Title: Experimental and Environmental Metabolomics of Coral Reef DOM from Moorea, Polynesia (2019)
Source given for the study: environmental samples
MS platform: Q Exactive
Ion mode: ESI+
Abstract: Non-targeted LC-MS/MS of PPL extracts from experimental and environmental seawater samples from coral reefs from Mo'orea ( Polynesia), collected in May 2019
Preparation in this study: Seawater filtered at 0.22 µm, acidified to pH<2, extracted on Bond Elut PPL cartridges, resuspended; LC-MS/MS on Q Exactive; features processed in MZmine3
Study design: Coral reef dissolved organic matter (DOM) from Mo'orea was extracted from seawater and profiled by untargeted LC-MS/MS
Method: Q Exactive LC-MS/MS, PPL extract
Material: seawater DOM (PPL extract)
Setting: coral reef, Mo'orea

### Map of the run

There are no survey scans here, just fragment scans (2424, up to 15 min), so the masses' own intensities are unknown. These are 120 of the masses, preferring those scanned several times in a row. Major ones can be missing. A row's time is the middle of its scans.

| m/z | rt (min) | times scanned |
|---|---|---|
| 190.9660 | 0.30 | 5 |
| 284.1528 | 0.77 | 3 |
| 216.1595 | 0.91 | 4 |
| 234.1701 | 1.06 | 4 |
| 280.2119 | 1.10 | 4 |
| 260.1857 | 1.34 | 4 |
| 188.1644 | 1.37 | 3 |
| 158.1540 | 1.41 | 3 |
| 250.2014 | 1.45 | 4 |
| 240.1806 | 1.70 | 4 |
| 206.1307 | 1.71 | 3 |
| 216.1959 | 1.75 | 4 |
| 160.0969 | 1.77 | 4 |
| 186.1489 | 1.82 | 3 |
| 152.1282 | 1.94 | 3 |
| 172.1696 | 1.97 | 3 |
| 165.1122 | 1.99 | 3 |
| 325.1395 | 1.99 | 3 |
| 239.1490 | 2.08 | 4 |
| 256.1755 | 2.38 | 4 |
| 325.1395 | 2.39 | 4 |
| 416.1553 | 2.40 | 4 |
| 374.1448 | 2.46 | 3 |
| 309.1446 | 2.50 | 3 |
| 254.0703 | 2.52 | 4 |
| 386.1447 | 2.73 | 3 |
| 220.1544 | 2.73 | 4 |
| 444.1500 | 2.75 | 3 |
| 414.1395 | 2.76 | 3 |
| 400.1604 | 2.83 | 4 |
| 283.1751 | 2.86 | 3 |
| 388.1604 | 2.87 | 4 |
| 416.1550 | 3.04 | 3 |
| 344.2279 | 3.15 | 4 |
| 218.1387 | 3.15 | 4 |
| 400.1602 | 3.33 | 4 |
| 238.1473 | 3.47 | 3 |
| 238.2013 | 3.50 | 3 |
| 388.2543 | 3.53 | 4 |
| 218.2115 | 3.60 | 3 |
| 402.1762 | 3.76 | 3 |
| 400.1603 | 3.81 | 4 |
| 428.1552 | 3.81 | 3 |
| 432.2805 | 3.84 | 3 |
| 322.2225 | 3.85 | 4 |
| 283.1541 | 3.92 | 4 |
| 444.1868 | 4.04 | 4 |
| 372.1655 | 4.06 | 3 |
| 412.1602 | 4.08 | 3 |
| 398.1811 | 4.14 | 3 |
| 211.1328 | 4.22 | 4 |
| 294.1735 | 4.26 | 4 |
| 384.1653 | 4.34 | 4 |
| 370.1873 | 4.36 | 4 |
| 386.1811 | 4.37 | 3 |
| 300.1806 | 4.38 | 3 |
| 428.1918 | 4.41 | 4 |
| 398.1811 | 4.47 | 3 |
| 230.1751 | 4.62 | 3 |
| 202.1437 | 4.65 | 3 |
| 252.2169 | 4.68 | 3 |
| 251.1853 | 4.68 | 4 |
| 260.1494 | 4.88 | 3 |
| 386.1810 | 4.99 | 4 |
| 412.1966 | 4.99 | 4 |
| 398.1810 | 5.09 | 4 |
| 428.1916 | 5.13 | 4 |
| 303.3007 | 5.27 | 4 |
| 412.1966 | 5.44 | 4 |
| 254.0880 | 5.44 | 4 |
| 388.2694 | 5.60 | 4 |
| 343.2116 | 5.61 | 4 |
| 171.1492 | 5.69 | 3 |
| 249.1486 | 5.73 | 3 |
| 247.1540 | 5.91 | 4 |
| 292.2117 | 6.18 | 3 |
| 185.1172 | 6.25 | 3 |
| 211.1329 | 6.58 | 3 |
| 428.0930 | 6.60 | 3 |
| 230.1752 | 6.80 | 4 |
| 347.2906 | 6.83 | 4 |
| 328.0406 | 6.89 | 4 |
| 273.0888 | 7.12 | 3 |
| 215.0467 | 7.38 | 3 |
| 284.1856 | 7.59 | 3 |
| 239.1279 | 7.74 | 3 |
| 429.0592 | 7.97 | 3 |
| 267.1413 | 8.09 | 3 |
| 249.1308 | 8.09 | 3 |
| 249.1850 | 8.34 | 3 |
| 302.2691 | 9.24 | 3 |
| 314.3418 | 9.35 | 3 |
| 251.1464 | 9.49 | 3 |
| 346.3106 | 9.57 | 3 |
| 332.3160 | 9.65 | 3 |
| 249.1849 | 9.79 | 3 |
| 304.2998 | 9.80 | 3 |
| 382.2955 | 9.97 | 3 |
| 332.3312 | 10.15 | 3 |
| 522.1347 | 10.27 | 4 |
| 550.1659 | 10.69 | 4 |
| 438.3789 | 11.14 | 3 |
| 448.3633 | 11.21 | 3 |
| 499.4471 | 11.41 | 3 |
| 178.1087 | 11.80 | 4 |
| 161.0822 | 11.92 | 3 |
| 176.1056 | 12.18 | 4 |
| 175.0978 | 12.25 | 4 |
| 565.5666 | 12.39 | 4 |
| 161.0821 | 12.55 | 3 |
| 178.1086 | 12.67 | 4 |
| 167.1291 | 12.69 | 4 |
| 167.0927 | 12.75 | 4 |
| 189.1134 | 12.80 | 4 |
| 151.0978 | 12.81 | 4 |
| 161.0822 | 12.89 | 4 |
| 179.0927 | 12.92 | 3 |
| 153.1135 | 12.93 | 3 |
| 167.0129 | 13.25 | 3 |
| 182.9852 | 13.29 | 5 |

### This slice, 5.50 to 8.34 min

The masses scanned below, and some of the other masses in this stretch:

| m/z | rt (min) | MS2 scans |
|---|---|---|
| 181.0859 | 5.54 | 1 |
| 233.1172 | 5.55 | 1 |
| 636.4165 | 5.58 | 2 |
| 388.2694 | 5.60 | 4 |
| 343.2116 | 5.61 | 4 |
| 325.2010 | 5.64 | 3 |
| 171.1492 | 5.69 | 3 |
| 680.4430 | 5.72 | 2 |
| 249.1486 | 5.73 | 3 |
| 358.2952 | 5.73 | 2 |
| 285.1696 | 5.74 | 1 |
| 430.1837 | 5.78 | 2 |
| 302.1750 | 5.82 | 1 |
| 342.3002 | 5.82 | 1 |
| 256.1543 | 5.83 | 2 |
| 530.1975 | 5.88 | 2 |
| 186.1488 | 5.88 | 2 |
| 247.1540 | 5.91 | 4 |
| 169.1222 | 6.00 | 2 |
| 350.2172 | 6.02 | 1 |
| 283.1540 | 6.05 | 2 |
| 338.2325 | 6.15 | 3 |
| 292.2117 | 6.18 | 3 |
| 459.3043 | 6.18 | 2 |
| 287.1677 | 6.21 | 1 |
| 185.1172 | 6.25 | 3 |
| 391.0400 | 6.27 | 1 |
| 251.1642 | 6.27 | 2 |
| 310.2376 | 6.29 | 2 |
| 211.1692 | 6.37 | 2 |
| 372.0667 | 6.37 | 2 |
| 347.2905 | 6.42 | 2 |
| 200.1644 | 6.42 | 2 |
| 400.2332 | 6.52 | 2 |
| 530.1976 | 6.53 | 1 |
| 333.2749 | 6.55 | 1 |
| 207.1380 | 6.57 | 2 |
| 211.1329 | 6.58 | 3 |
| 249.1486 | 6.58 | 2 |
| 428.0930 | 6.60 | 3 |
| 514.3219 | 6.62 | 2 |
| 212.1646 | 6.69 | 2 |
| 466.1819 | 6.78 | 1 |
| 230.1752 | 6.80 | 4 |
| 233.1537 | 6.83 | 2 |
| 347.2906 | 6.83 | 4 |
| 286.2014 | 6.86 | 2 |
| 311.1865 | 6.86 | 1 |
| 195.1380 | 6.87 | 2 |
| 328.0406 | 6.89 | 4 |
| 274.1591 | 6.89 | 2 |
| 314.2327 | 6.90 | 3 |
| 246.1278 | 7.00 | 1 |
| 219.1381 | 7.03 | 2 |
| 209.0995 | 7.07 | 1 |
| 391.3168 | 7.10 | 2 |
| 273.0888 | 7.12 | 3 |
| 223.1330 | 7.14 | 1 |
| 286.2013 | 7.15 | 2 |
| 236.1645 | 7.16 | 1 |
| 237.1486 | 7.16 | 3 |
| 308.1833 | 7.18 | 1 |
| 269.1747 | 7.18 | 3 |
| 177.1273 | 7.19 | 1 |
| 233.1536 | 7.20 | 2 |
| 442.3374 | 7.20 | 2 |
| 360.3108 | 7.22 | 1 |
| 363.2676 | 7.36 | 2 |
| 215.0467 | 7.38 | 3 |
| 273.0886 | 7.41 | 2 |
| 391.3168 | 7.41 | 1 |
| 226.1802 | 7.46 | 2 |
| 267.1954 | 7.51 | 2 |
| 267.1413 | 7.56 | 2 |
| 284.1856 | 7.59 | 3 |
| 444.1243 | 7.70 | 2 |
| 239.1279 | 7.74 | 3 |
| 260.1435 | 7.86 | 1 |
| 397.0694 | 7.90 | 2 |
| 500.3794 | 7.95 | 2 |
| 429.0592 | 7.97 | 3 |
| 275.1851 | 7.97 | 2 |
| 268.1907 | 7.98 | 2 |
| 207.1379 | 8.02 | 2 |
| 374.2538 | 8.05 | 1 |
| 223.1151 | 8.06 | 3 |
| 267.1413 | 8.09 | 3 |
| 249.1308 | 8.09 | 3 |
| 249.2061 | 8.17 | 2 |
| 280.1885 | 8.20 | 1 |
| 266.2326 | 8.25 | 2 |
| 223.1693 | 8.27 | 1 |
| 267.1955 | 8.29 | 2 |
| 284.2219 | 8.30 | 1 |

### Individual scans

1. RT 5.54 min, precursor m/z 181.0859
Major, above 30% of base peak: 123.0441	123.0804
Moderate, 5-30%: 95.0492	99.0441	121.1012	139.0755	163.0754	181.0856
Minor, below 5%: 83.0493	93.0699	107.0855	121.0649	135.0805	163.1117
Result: Level 3: related to the [M+H]+ ion of Vanillin, COc1cc(C=O)ccc1O, with +C2H4 (+28.0313 Da). 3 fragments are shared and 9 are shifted. Ion C10H13O3+, neutral C10H12O3. The link is tentative.
Assigned peaks: 83.0493 C5H7O+ | 93.0699 C7H9+ | 95.0492 C6H7O+ | 99.0441 C5H7O2+ | 107.0855 C8H11+ | 123.0441 C7H7O2+ | 123.0804 C8H11O+ | 135.0805 C9H11O+ | 139.0755 C8H11O2+ | 163.0754 C10H11O2+ | 181.0856 C10H13O3+ (precursor)

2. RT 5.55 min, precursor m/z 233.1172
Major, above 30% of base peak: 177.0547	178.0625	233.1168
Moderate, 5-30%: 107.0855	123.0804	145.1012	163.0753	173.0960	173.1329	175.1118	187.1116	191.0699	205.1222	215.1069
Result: Ion formula C14H17O3+; adduct and structure open.
Assigned peaks: 107.0855 C8H11+ | 123.0804 C8H11O+ | 145.1012 C11H13+ | 163.0753 C10H11O2+ | 173.0960 C12H13O+ | 175.1118 C12H15O+ | 177.0547 C10H9O3+ | 178.0625 C10H10O3+• | 187.1116 C13H15O+ | 191.0699 C11H11O3+ | 205.1222 C13H17O2+ | 215.1069 C14H15O2+ | 233.1168 C14H17O3+ (precursor)

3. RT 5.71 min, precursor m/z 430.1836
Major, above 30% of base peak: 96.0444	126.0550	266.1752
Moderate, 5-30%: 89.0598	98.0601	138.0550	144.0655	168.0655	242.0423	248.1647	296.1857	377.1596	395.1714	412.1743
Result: Candidate ion formulas, none certain: C21H29NNaO7+ 0.56. If right, neutral C21H29NO7, [M+Na]+. Under C21H29NNaO7+: assigned ions: 412.1743 C21H27NNaO6+, 377.1596 C20H25O7+, 296.1857 C16H26NO4+, 266.1752 C15H24NO3+, 248.1647 C15H22NO2+, 242.0423 C11H9NNaO4+, 168.0655 C8H10NO3+, 144.0655 C6H10NO3+, 138.0550 C7H8NO2+, 126.0550 C6H8NO2+, 98.0601 C5H8NO+, 96.0444 C5H6NO+, 89.0598 C4H9O2+. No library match.

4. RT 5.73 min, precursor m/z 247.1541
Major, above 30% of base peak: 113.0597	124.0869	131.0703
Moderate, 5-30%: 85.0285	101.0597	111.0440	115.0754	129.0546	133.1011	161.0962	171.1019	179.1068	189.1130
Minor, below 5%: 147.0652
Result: Ion C12H23O5+, likely [M+H]+ of C12H22O5; structure open.
Assigned peaks: 85.0285 C4H5O2+ | 101.0597 C5H9O2+ | 111.0440 C6H7O2+ | 113.0597 C6H9O2+ | 115.0754 C6H11O2+ | 129.0546 C6H9O3+ | 131.0703 C6H11O3+ | 133.1011 C10H13+ | 147.0652 C6H11O4+ | 161.0962 C11H13O+ | 171.1019 C9H15O3+ | 179.1068 C11H15O2+ | 189.1130 C9H17O4+

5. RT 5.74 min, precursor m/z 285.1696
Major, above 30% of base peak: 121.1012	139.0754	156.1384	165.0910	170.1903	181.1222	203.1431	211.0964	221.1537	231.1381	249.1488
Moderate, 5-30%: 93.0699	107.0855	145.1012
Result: Ion C15H25O5+, likely [M+H]+ of C15H24O5; structure open.
Assigned peaks: 93.0699 C7H9+ | 107.0855 C8H11+ | 139.0754 C8H11O2+ | 145.1012 C11H13+ | 165.0910 C10H13O2+ | 181.1222 C11H17O2+ | 203.1431 C14H19O+ | 211.0964 C11H15O4+ | 221.1537 C14H21O2+ | 231.1381 C15H19O2+ | 249.1488 C15H21O3+

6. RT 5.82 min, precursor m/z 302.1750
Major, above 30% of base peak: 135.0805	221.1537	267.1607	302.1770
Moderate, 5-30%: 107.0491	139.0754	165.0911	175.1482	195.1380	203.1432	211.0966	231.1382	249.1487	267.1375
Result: Ion formula C18H24NO3+; adduct and structure open.
Assigned peaks: 107.0491 C7H7O+ | 135.0805 C9H11O+ | 139.0754 C8H11O2+ | 165.0911 C10H13O2+ | 175.1482 C13H19+ | 195.1380 C12H19O2+ | 203.1432 C14H19O+ | 221.1537 C14H21O2+ | 231.1382 C15H19O2+ | 249.1487 C15H21O3+ | 267.1375 C18H19O2+ | 302.1770 C18H24NO3+ (precursor)

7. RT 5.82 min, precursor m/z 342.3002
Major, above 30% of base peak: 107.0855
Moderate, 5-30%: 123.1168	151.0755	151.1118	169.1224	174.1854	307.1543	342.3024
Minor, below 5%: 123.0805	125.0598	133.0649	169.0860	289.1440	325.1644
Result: Ion formula probably C20H40NO3+. The call may need more than this one scan.
Assigned peaks: 107.0855 C8H11+ | 123.1168 C9H15+ | 125.0598 C7H9O2+ | 151.0755 C9H11O2+ | 151.1118 C10H15O+ | 169.0860 C9H13O3+ | 169.1224 C10H17O2+ | 174.1854 C10H24NO+ | 342.3024 C20H40NO3+ (precursor)

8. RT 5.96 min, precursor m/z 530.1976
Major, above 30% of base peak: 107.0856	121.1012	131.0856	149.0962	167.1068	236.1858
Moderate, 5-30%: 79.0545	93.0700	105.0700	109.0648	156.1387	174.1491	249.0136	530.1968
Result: Fragments with one fitting formula: 174.1491 C9H20NO2+, 167.1068 C10H15O2+, 156.1387 C9H18NO+, 149.0962 C10H13O+, 131.0856 C10H11+, 109.0648 C7H9O+, 107.0856 C8H11+, 105.0700 C8H9+, 93.0700 C7H9+, 79.0545 C6H7+. Candidate ion formulas, none certain: C22H32N3O12+ 0.48. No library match.

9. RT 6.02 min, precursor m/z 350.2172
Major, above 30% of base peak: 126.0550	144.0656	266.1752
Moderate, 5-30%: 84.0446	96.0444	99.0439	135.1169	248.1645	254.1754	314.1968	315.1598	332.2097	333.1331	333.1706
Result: Ion formula C16H32NO7+; adduct and structure open.
Assigned peaks: 84.0446 C4H6NO+ | 96.0444 C5H6NO+ | 99.0439 C5H7O2+ | 126.0550 C6H8NO2+ | 135.1169 C10H15+ | 144.0656 C6H10NO3+ | 248.1645 C15H22NO2+ | 254.1754 C14H24NO3+ | 266.1752 C15H24NO3+ | 314.1968 C16H28NO5+

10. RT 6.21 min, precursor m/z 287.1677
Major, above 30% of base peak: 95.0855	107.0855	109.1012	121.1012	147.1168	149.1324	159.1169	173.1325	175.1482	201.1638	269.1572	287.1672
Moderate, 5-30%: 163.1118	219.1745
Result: Ion formula C15H27O3S+; adduct and structure open.
Assigned peaks: 95.0855 C7H11+ | 107.0855 C8H11+ | 109.1012 C8H13+ | 147.1168 C11H15+ | 149.1324 C11H17+ | 159.1169 C12H15+ | 163.1118 C11H15O+ | 173.1325 C13H17+ | 175.1482 C13H19+ | 201.1638 C15H21+ | 219.1745 C15H23O+ | 269.1572 C15H25O2S+ | 287.1672 C15H27O3S+ (precursor)

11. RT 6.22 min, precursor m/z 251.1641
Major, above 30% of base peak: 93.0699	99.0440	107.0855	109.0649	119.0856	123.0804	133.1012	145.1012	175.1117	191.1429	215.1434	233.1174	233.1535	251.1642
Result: Level 3: related to the [M+H-H2O]+ ion of Walleminone, C=C1CC(O)C(O)C(C)C(=O)CC2C1CC2(C)C, with +O (+15.9949 Da). 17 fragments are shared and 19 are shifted. That gives C15H23O3+. The link is tentative.
Assigned peaks: 93.0699 C7H9+ | 99.0440 C5H7O2+ | 107.0855 C8H11+ | 109.0649 C7H9O+ | 119.0856 C9H11+ | 123.0804 C8H11O+ | 133.1012 C10H13+ | 145.1012 C11H13+ | 175.1117 C12H15O+ | 191.1429 C13H19O+ | 215.1434 C15H19O+ | 233.1535 C15H21O2+ | 251.1642 C15H23O3+ (precursor)

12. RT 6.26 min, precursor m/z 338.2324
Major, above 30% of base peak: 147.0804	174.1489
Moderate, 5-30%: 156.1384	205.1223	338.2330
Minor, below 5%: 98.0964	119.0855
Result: Ion formula C19H32NO4+; adduct and structure open. Class: Benzene and substituted derivatives.
Assigned peaks: 98.0964 C6H12N+ | 119.0855 C9H11+ | 147.0804 C10H11O+ | 156.1384 C9H18NO+ | 174.1489 C9H20NO2+ | 205.1223 C13H17O2+ | 338.2330 C19H32NO4+ (precursor)

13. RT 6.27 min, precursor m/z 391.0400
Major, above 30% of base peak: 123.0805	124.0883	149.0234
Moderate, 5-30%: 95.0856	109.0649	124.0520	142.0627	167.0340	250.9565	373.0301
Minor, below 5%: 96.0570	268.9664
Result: Losses from the precursor: H2O to 373.0301. Fragments with one fitting formula: 123.0805 C8H11O+, 109.0649 C7H9O+, 95.0856 C7H11+. Candidate ion formulas, none certain: C16H16BrN4O3+ 0.36. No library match.

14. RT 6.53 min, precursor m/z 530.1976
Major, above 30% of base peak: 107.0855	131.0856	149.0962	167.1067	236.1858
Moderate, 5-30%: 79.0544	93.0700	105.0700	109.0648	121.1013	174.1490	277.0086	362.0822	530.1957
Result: Candidate ion formulas, none certain: C22H32N3O12+ 0.60; C34H28NO5+ 0.09. If right, neutral C22H31N3O12, [M+H]+. Under C22H32N3O12+: fragments: 362.0822 C12H16N3O10+, 236.1858 C11H26NO4+, 174.1490 C9H20NO2+, 167.1067 C10H15O2+, 149.0962 C10H13O+, 131.0856 C10H11+, 109.0648 C7H9O+, 107.0855 C8H11+, 105.0700 C8H9+, 93.0700 C7H9+, 79.0544 C6H7+. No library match.

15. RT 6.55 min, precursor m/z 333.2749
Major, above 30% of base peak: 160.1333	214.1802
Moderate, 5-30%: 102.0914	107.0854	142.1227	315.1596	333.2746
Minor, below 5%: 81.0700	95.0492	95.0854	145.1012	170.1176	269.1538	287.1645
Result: Candidate ion formulas, none certain: C17H37N2O4+ 0.56. Under C17H37N2O4+: assigned product ions: 214.1802 C12H24NO2+, 160.1333 C8H18NO2+, 142.1227 C8H16NO+, 107.0854 C8H11+, 102.0914 C5H12NO+, 95.0854 C7H11+, 95.0492 C6H7O+. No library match.

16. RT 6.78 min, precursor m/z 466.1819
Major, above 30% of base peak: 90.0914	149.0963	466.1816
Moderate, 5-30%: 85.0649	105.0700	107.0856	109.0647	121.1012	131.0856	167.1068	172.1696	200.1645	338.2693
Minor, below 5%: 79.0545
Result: Fragments with one fitting formula: 172.1696 C10H22NO+, 167.1068 C10H15O2+, 149.0963 C10H13O+, 131.0856 C10H11+, 109.0647 C7H9O+, 107.0856 C8H11+, 105.0700 C8H9+, 90.0914 C4H12NO+, 85.0649 C5H9O+, 79.0545 C6H7+. No confident formula. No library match.

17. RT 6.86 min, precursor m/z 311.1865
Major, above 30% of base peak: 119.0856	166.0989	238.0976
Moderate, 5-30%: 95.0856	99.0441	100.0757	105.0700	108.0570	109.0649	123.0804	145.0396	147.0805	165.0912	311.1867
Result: Ion formula probably C17H27O5+. A better scan would help confirm this.
Assigned peaks: 95.0856 C7H11+ | 99.0441 C5H7O2+ | 105.0700 C8H9+ | 109.0649 C7H9O+ | 119.0856 C9H11+ | 123.0804 C8H11O+ | 147.0805 C10H11O+ | 165.0912 C10H13O2+ | 166.0989 C10H14O2+• | 311.1867 C17H27O5+ (precursor)

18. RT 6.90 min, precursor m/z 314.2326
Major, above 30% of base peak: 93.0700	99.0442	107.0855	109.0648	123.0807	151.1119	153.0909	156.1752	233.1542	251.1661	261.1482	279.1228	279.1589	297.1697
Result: Ion formula C17H32NO4+; adduct and structure open.
Assigned peaks: 93.0700 C7H9+ | 99.0442 C5H7O2+ | 107.0855 C8H11+ | 109.0648 C7H9O+ | 123.0807 C8H11O+ | 151.1119 C10H15O+ | 153.0909 C9H13O2+ | 156.1752 C10H22N+ | 233.1542 C15H21O2+

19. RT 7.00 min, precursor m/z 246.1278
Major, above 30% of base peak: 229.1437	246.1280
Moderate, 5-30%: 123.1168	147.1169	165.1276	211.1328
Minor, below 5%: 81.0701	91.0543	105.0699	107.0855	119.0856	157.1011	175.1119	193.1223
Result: Fragments with one fitting formula: 123.1168 C9H15+, 107.0855 C8H11+, 81.0701 C6H9+. No confident formula. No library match.

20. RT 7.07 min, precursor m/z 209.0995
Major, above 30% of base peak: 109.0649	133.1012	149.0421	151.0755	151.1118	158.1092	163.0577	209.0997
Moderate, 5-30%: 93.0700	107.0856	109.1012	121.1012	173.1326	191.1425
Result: Ion formula C12H17OS+; adduct and structure open.
Assigned peaks: 93.0700 C7H9+ | 107.0856 C8H11+ | 109.0649 C7H9O+ | 109.1012 C8H13+ | 133.1012 C10H13+ | 149.0421 C9H9S+ | 151.1118 C10H15O+ | 158.1092 C12H14+• | 163.0577 C10H11S+ | 209.0997 C12H17OS+ (precursor)

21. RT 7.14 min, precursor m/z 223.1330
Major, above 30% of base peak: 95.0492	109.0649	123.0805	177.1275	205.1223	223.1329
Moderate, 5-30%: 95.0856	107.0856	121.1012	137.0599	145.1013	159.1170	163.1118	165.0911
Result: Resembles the [M+H]+ spectrum of 1,2-Dihydro-alpha-santonin (CC1=C2C3OC(=O)C(C)C3CCC2(C)CCC1=O, m/z 249.1485); the precursor differs by -C2H2. 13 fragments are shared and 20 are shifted. That gives C13H18O3 ([M+H]+). Treat the relationship as a lead only.
Assigned peaks: 95.0492 C6H7O+ | 95.0856 C7H11+ | 107.0856 C8H11+ | 109.0649 C7H9O+ | 123.0805 C8H11O+ | 145.1013 C11H13+ | 159.1170 C12H15+ | 163.1118 C11H15O+ | 165.0911 C10H13O2+ | 177.1275 C12H17O+ | 205.1223 C13H17O2+ | 223.1329 C13H19O3+ (precursor)

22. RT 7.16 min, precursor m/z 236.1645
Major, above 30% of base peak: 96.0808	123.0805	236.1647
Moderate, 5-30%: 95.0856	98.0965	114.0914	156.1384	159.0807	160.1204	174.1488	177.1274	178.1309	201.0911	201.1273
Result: Ion formula C14H22NO2+; adduct and structure open.
Assigned peaks: 95.0856 C7H11+ | 96.0808 C6H10N+ | 98.0965 C6H12N+ | 114.0914 C6H12NO+ | 123.0805 C8H11O+ | 156.1384 C9H18NO+ | 159.0807 C11H11O+ | 177.1274 C12H17O+ | 201.1273 C14H17O+ | 236.1647 C14H22NO2+ (precursor)

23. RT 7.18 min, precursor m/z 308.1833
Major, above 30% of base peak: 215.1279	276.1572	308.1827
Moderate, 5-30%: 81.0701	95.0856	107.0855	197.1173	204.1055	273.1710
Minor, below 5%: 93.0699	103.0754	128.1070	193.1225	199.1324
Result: Ion formula C15H27NNaO4+; adduct and structure open. Another ion of the same compound would help confirm this.
Assigned peaks: 81.0701 C6H9+ | 93.0699 C7H9+ | 95.0856 C7H11+ | 103.0754 C5H11O2+ | 107.0855 C8H11+ | 128.1070 C7H14NO+ | 193.1225 C12H17O2+ | 197.1173 C11H17O3+ | 199.1324 C11H19O3+ | 215.1279 C11H19O4+ | 276.1572 C14H23NNaO3+ | 308.1827 C15H27NNaO4+ (precursor)

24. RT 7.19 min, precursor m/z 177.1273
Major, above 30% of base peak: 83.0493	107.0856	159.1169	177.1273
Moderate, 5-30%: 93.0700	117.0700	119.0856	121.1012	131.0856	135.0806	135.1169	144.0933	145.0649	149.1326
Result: Ion formula C12H17O+; adduct and structure open.
Assigned peaks: 83.0493 C5H7O+ | 93.0700 C7H9+ | 107.0856 C8H11+ | 117.0700 C9H9+ | 119.0856 C9H11+ | 131.0856 C10H11+ | 135.0806 C9H11O+ | 135.1169 C10H15+ | 144.0933 C11H12+• | 149.1326 C11H17+ | 159.1169 C12H15+ | 177.1273 C12H17O+ (precursor)

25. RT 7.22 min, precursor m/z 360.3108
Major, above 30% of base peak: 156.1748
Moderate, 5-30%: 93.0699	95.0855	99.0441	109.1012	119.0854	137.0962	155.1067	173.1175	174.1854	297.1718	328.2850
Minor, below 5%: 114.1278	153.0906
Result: Ion C20H42NO4+, likely [M+H]+ of C20H41NO4; structure open. Class: Fatty Acyls.
Assigned peaks: 93.0699 C7H9+ | 95.0855 C7H11+ | 99.0441 C5H7O2+ | 109.1012 C8H13+ | 114.1278 C7H16N+ | 119.0854 C9H11+ | 137.0962 C9H13O+ | 153.0906 C9H13O2+ | 155.1067 C9H15O2+ | 156.1748 C10H22N+ | 173.1175 C9H17O3+ | 174.1854 C10H24NO+ | 328.2850 C19H38NO3+

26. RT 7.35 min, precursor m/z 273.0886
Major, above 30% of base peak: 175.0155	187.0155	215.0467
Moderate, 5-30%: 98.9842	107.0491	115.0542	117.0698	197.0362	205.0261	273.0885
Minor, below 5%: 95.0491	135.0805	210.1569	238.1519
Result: Ion formula C14H18KO3+; adduct and structure open. Another ion of the same compound would help confirm this.
Assigned peaks: 98.9842 C2H4KO2+ | 107.0491 C7H7O+ | 115.0542 C9H7+ | 117.0698 C9H9+ | 175.0155 C8H8KO2+ | 187.0155 C9H8KO2+ | 197.0362 C11H10KO+ | 205.0261 C9H10KO3+ | 215.0467 C11H12KO2+ | 273.0885 C14H18KO3+ (precursor)

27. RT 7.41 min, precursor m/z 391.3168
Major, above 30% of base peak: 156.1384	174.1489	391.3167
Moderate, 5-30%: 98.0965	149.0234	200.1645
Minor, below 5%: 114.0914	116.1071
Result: Ion C20H43N2O5+, likely [M+H]+ of C20H42N2O5; structure open.
Assigned peaks: 98.0965 C6H12N+ | 114.0914 C6H12NO+ | 116.1071 C6H14NO+ | 156.1384 C9H18NO+ | 174.1489 C9H20NO2+ | 200.1645 C11H22NO2+ | 391.3167 C20H43N2O5+ (precursor)

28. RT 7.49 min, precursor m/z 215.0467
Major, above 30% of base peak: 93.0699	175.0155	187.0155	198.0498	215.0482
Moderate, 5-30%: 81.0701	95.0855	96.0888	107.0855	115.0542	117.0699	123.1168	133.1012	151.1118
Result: Ion C9H12O4P+, likely [M+H]+ of C9H11O4P; structure open.
Assigned peaks: 81.0701 C6H9+ | 93.0699 C7H9+ | 95.0855 C7H11+ | 107.0855 C8H11+ | 115.0542 C9H7+ | 117.0699 C9H9+ | 175.0155 C6H8O4P+ | 187.0155 C7H8O4P+ | 215.0482 C9H12O4P+ (precursor)

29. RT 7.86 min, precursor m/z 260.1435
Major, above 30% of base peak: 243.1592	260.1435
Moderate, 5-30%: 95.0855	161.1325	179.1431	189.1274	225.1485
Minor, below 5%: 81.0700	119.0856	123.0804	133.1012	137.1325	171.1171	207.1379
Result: Fragments with one fitting formula: 137.1325 C10H17+, 123.0804 C8H11O+, 95.0855 C7H11+, 81.0700 C6H9+. No confident formula. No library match.

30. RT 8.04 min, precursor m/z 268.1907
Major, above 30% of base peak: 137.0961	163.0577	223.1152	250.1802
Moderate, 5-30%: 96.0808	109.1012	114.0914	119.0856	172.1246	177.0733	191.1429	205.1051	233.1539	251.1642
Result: Ion formula C15H26NO3+; adduct and structure open.
Assigned peaks: 96.0808 C6H10N+ | 109.1012 C8H13+ | 114.0914 C6H12NO+ | 119.0856 C9H11+ | 137.0961 C9H13O+ | 172.1246 C13H16+• | 191.1429 C13H19O+ | 233.1539 C15H21O2+ | 250.1802 C15H24NO2+ | 251.1642 C15H23O3+

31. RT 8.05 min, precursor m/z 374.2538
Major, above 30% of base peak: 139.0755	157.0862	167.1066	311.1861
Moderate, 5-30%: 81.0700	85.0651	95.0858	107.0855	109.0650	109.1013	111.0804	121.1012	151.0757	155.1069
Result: Ion C19H36NO6+, likely [M+NH4]+ of C19H32O6; structure open.
Assigned peaks: 81.0700 C6H9+ | 85.0651 C5H9O+ | 95.0858 C7H11+ | 107.0855 C8H11+ | 109.0650 C7H9O+ | 109.1013 C8H13+ | 111.0804 C7H11O+ | 139.0755 C8H11O2+ | 151.0757 C9H11O2+ | 155.1069 C9H15O2+ | 157.0862 C8H13O3+ | 167.1066 C10H15O2+ | 311.1861 C17H27O5+

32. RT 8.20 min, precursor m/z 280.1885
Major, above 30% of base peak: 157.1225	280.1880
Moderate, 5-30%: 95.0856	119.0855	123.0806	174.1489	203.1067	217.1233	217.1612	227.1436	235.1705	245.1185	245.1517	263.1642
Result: Ion C14H27NNaO3+, likely [M+Na]+ of C14H27NO3; structure open. Class: Fatty Acyls. Another ion of the same compound would help confirm this.
Assigned peaks: 95.0856 C7H11+ | 119.0855 C9H11+ | 123.0806 C8H11O+ | 157.1225 C9H17O2+ | 174.1489 C9H20NO2+ | 280.1880 C14H27NNaO3+ (precursor)

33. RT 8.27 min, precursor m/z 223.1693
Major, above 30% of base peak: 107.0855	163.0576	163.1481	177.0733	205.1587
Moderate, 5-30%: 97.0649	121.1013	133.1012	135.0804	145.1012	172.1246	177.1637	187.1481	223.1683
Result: Ion C14H23O2+, likely [M+H]+ of C14H22O2; structure open.
Assigned peaks: 97.0649 C6H9O+ | 107.0855 C8H11+ | 133.1012 C10H13+ | 135.0804 C9H11O+ | 145.1012 C11H13+ | 163.1481 C12H19+ | 172.1246 C13H16+• | 177.1637 C13H21+ | 187.1481 C14H19+ | 205.1587 C14H21O+ | 223.1683 C14H23O2+ (precursor)

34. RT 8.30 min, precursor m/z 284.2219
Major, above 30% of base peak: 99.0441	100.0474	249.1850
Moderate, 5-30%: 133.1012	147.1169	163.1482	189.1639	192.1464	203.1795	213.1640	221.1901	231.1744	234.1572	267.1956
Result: Ion C16H30NO3+, likely [M+NH4]+ of C16H26O3; structure open.
Assigned peaks: 99.0441 C5H7O2+ | 133.1012 C10H13+ | 147.1169 C11H15+ | 163.1482 C12H19+ | 189.1639 C14H21+ | 203.1795 C15H23+ | 213.1640 C16H21+ | 221.1901 C15H25O+ | 231.1744 C16H23O+ | 249.1850 C16H25O2+ | 267.1956 C16H27O3+

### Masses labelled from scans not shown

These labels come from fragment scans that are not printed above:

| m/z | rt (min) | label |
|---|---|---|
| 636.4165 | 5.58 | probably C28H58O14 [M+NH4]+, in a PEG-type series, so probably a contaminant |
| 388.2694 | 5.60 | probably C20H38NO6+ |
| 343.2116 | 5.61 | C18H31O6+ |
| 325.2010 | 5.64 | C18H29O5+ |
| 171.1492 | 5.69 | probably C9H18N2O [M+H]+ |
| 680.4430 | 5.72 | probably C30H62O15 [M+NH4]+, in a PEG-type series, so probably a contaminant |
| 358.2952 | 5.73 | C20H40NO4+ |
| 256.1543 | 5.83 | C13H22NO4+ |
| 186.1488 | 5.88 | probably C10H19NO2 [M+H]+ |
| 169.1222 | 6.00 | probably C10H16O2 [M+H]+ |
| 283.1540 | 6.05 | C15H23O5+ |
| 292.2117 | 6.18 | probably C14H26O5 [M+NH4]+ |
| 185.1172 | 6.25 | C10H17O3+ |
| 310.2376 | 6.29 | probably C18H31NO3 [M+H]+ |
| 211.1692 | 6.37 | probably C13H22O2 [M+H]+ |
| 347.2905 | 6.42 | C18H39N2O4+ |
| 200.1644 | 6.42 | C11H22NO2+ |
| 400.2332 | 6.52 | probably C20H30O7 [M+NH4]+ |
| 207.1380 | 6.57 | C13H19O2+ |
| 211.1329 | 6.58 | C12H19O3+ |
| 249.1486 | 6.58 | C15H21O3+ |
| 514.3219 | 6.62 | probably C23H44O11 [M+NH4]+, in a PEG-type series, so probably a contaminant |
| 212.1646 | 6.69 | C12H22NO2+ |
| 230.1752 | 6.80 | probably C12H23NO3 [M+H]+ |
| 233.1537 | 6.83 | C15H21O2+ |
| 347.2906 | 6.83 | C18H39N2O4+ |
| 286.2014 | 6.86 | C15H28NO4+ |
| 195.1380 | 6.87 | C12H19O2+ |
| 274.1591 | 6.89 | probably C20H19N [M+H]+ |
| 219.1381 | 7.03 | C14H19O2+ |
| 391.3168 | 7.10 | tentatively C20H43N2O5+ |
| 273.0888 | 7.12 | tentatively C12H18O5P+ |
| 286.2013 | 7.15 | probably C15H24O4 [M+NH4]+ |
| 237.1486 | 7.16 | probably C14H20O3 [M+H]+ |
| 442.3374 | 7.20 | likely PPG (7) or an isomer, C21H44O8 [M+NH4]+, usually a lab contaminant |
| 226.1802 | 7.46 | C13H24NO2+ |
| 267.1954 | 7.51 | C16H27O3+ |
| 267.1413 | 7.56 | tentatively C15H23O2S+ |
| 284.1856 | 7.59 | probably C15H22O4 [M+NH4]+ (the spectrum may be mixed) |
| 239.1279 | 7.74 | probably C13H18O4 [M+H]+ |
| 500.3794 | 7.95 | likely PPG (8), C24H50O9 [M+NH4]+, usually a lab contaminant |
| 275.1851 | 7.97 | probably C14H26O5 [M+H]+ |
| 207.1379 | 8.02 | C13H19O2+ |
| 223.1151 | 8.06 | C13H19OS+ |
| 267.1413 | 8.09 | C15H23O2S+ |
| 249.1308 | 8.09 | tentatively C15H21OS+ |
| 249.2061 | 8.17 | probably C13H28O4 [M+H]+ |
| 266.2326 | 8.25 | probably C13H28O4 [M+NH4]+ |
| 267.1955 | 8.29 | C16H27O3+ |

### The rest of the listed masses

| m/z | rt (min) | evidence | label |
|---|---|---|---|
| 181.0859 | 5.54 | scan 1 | probably C10H12O3 [M+H]+ |
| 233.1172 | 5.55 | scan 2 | C14H17O3+ |
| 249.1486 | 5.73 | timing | probably [M+H-2H2O]+ of the molecule that gives 285.1696 (C15H24O5) |
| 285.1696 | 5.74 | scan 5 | probably C15H24O5 [M+H]+ |
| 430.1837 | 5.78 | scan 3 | not assigned |
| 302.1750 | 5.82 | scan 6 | C18H24NO3+ |
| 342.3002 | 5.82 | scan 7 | tentatively C20H40NO3+ |
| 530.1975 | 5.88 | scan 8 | not assigned |
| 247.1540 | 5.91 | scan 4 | probably C12H22O5 [M+H]+ |
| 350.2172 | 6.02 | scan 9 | C16H32NO7+ |
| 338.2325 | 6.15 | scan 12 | C19H32NO4+ |
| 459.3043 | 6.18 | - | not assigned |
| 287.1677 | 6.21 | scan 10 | C15H27O3S+ |
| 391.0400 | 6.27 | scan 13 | not assigned |
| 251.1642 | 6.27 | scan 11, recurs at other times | C15H23O3+ (perhaps background, or a peak's tail) |
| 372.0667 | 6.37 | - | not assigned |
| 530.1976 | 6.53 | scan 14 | not assigned |
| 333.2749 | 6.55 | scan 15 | not assigned |
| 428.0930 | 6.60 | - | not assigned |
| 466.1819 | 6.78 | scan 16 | not assigned |
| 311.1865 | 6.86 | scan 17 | tentatively C17H27O5+ |
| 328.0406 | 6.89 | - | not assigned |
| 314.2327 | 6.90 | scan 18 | C17H32NO4+ |
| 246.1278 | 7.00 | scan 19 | not assigned |
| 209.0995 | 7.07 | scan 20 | C12H17OS+ |
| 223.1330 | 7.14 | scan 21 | probably C13H18O3 [M+H]+ |
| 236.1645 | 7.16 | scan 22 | C14H22NO2+ |
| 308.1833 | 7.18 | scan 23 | probably C15H27NNaO4+ |
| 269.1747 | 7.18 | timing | probably [M+H]+ of the molecule that gives 286.2013 (C15H24O4) |
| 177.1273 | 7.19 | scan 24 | C12H17O+ |
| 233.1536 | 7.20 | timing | probably [M+H-2H2O]+ of the molecule that gives 286.2013 (C15H24O4) |
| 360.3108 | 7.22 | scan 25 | probably C20H41NO4 [M+H]+ |
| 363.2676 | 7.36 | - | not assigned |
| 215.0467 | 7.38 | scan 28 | probably C9H11O4P [M+H]+ |
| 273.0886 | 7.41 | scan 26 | probably C14H18KO3+ |
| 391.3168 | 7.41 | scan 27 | probably C20H42N2O5 [M+H]+ |
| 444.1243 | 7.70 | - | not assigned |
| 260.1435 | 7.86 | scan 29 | not assigned |
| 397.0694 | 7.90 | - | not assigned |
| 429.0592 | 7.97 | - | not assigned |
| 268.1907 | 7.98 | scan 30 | C15H26NO3+ |
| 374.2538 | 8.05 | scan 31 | probably C19H32O6 [M+NH4]+ |
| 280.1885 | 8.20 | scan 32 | probably C14H27NO3 [M+Na]+ |
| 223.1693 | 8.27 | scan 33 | probably C14H22O2 [M+H]+ |
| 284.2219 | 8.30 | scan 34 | probably C16H26O3 [M+NH4]+ |

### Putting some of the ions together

- At 5.74 min, 2 masses probably come from one molecule, C15H24O5: 285.1696 [M+H]+ and 249.1486 [M+H-2H2O]+.
- At 7.15 min, 3 masses probably come from one molecule, C15H24O4: 286.2013 [M+NH4]+, 269.1747 [M+H]+ and 233.1536 [M+H-2H2O]+.